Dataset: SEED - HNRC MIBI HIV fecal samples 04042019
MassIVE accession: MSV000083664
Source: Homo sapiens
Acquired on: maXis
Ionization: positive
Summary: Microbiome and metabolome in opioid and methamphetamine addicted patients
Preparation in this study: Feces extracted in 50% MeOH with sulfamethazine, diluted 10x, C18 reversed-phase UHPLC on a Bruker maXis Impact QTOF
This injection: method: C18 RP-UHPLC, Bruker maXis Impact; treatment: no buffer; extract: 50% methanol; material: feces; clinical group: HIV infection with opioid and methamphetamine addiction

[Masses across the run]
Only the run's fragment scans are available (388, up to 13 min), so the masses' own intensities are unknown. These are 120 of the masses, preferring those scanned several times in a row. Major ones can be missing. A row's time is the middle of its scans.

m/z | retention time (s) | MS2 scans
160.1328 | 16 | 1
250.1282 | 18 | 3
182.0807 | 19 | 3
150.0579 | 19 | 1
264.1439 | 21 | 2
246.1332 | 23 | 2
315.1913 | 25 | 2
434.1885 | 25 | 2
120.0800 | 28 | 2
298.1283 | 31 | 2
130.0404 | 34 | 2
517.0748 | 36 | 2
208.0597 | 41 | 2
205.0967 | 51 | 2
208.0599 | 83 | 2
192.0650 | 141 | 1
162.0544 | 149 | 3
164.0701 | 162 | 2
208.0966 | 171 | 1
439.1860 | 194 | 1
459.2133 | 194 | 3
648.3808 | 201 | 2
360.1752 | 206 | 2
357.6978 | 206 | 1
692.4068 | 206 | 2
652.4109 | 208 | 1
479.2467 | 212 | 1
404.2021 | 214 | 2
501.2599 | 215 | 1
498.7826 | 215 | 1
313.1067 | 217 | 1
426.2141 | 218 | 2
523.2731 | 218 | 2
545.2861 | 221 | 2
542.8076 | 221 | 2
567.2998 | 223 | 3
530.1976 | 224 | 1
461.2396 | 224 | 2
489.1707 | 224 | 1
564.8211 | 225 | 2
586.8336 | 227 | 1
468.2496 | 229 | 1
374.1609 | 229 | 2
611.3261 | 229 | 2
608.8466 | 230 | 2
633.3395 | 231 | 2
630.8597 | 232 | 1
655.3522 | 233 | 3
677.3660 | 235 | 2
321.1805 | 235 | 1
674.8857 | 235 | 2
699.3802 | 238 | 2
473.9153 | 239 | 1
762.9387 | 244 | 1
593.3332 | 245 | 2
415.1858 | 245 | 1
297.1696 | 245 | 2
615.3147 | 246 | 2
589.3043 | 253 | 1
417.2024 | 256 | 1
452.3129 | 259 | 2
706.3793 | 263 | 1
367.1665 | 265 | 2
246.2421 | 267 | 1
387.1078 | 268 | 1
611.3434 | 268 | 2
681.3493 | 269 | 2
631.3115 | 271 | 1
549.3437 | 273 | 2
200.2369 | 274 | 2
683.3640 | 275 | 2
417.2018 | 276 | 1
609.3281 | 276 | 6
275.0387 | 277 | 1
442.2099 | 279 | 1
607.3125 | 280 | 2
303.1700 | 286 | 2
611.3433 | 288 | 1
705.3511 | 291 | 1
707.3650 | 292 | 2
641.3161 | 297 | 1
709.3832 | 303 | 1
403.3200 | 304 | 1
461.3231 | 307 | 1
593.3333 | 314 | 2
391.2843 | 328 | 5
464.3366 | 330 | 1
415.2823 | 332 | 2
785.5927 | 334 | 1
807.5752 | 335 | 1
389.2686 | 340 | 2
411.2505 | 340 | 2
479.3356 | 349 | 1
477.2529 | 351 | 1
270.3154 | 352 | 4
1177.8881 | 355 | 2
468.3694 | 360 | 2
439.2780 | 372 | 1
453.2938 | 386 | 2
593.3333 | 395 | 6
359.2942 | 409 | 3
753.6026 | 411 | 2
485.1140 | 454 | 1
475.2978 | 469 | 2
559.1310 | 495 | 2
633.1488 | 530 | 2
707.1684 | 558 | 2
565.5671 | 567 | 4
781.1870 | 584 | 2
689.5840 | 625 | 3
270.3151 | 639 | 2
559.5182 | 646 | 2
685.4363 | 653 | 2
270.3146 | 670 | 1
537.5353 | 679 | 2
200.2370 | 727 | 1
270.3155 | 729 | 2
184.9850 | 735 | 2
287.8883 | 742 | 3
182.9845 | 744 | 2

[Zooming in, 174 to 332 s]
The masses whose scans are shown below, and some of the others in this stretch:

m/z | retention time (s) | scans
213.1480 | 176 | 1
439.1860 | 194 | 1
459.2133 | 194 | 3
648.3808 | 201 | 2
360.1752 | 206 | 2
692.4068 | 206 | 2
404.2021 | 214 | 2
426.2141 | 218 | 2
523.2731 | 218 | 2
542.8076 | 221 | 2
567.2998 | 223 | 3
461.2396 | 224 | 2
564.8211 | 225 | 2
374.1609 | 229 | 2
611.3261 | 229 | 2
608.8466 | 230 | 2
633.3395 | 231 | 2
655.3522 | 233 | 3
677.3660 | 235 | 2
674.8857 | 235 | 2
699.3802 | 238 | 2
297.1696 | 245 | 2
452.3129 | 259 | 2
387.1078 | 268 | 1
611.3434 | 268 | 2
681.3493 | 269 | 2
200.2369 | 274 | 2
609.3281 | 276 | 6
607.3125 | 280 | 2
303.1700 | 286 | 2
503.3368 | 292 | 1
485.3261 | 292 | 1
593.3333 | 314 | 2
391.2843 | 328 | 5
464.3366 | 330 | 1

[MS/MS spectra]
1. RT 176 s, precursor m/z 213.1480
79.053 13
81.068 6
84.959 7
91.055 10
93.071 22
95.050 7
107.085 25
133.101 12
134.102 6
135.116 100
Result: Small ions: 135.116 C10H15+, 107.085 C8H11+. Tentative formulas, best first: C12H21O3+ 0.45. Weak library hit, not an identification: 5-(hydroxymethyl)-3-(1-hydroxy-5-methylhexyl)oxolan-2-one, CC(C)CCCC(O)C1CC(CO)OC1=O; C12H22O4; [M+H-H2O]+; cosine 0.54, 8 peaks.

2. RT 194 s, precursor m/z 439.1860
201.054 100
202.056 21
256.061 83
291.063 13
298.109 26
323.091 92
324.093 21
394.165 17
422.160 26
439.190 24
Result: Formula: undetermined. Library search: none.

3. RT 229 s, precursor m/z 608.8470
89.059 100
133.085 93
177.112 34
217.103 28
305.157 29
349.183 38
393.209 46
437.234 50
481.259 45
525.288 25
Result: Small ions: 89.059 C4H9O2+. Often a marker: 89.059 (polyethylene glycol unit); isomers are possible. Formula: undetermined. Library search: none.

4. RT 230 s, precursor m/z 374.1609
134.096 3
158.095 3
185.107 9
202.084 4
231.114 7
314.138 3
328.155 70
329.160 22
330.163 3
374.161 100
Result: Likely Cc1cc(CC(=O)O)cc(C)c1Nc1ccnc(Nc2ccc(C#N)cc2)n1 (C21H19N5O2, [M+H]+).
Peaks:
  158.095: C11H12N+
  185.107: C12H13N2+
  328.155: C20H18N5+ loss of CH2O2
  374.161: C21H20N5O2+ (precursor)
Structure candidates for C21H19N5O2 [M+H]+, most likely first:
  0.76 Cc1cc(CC(=O)O)cc(C)c1Nc1ccnc(Nc2ccc(C#N)cc2)n1
  0.24 not listed

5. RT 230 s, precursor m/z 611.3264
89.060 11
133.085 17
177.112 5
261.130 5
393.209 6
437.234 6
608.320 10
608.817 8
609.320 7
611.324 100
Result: Small ions: 133.085 C6H13O3+, 89.060 C4H9O2+. Often a marker: 133.085 (polyethylene glycol unit), 89.060 (polyethylene glycol unit); isomers are possible. Formula: undetermined. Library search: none.

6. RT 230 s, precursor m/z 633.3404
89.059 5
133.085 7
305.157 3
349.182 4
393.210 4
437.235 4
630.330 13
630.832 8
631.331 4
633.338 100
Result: Small ions: 89.059 C4H9O2+. Often a marker: 89.059 (polyethylene glycol unit); isomers are possible. Formula: undetermined. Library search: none.

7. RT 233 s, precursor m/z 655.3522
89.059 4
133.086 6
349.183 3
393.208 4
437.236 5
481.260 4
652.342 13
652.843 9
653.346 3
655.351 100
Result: Tentative composition C30H55O15+. A better scan would help confirm this.
Peaks:
  89.059: C4H9O2+
  133.086: C6H13O3+
  349.183: C16H29O8+
  393.208: C18H33O9+
  437.236: C20H37O10+
  481.260: C22H41O11+

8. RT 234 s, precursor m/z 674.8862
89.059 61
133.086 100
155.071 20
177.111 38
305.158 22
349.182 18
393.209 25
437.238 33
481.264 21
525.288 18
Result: Small ions: 133.086 C6H13O3+, 89.059 C4H9O2+. Often a marker: 133.086 (polyethylene glycol unit), 89.059 (polyethylene glycol unit); isomers are possible. Formula: undetermined. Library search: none.

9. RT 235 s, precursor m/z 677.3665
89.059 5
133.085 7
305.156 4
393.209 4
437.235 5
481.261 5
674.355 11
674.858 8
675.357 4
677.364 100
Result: Small ions: 133.085 C6H13O3+, 89.059 C4H9O2+. Often a marker: 133.085 (polyethylene glycol unit), 89.059 (polyethylene glycol unit); isomers are possible. Formula: undetermined. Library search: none.

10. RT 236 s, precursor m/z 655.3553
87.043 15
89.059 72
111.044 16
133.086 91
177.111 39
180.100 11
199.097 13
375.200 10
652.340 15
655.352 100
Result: Tentative composition C30H55O15+.
Peaks:
  87.043: C4H7O2+
  89.059: C4H9O2+
  111.044: C6H7O2+
  133.086: C6H13O3+
  177.111: C8H17O4+
  375.200: C18H31O8+

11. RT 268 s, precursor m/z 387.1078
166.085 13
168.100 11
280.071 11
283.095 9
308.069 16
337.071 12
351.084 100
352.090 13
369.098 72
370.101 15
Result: C20H19O8+; most likely C20H18O8 as [M+H]+. No structure assigned.

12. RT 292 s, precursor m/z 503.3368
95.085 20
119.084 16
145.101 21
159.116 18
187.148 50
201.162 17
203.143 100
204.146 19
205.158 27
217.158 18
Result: C30H47O6+; most likely C30H46O6 as [M+H]+. No structure assigned.
Peaks:
  95.085: C7H11+
  119.084: C9H11+
  145.101: C11H13+
  159.116: C12H15+
  187.148: C14H19+
  201.162: C15H21+
  203.143: C14H19O+
  205.158: C14H21O+
  217.158: C15H21O+

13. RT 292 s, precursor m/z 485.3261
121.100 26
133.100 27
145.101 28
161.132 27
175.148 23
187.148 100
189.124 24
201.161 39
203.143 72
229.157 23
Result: Comes out with scan 12, and together they fit one molecule, C30H46O6, as [M+H]+ there and [M+H-H2O]+ here. So this ion is probably C30H45O5+.
Peaks:
  121.100: C9H13+
  133.100: C10H13+
  145.101: C11H13+
  161.132: C12H17+
  187.148: C14H19+
  203.143: C14H19O+
  229.157: C16H21O+

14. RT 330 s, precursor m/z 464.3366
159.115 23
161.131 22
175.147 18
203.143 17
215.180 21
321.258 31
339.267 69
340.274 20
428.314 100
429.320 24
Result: Likely Ala-DCA, CC(NC(=O)CCC(C)C1CCC2C3CCC4CC(O)CCC4(C)C3CC(O)C12C)C(=O)O or a close isomer (C27H45NO5, [M+H]+). Likely class: Steroids and steroid derivatives.
Peaks:
  161.131: C12H17+
  175.147: C13H19+
  203.143: C14H19O+
  339.267: C24H35O+
  340.274: C24H36O+•
  428.314: C27H42NO3+ loss of 2 H2O

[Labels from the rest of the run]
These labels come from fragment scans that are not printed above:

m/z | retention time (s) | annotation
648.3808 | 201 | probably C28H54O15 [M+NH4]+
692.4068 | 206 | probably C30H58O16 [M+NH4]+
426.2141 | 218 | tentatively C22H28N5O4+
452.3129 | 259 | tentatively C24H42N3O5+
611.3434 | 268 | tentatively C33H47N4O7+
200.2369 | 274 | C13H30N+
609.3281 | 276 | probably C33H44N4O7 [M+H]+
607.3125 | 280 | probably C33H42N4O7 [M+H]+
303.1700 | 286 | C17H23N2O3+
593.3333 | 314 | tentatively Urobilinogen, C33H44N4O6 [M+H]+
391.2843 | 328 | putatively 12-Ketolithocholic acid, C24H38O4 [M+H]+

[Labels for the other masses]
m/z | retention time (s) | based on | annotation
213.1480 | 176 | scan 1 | unknown
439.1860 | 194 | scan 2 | unknown
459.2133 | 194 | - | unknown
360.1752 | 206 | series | likely an ethoxylated polymer, in a series with steps of C2H4O
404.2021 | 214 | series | likely an ethoxylated polymer, in a series with steps of C2H4O
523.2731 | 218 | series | likely an ethoxylated polymer, in a series with steps of C2H4O
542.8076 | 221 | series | likely an ethoxylated polymer, in a series with steps of C2H4O
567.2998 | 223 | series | likely an ethoxylated polymer, in a series with steps of C2H4O
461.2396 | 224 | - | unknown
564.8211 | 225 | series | likely an ethoxylated polymer, in a series with steps of C2H4O
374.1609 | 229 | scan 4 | likely Cc1cc(CC(=O)O)cc(C)c1Nc1ccnc(Nc2ccc(C#N)cc2)n1, C21H19N5O2 [M+H]+
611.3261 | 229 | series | likely an ethoxylated polymer, in a series with steps of C2H4O
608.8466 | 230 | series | likely an ethoxylated polymer, in a series with steps of C2H4O
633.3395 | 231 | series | likely an ethoxylated polymer, in a series with steps of C2H4O
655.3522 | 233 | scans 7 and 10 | tentatively C30H55O15+, in a PEG-type series, so probably a contaminant
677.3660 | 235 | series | likely an ethoxylated polymer, in a series with steps of C2H4O
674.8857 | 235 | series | likely an ethoxylated polymer, in a series with steps of C2H4O
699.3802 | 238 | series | likely an ethoxylated polymer, in a series with steps of C2H4O
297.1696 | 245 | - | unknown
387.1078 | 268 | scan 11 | probably C20H18O8 [M+H]+
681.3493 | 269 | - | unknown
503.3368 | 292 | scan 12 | probably C30H46O6 [M+H]+
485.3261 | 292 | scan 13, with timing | probably [M+H-H2O]+ of the molecule that gives 503.3368 (C30H46O6)
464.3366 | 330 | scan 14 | likely Ala-DCA or an isomer, C27H45NO5 [M+H]+

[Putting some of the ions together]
- At 292 s, 2 masses probably come from one molecule, C30H46O6: 503.3368 [M+H]+ and 485.3261 [M+H-H2O]+.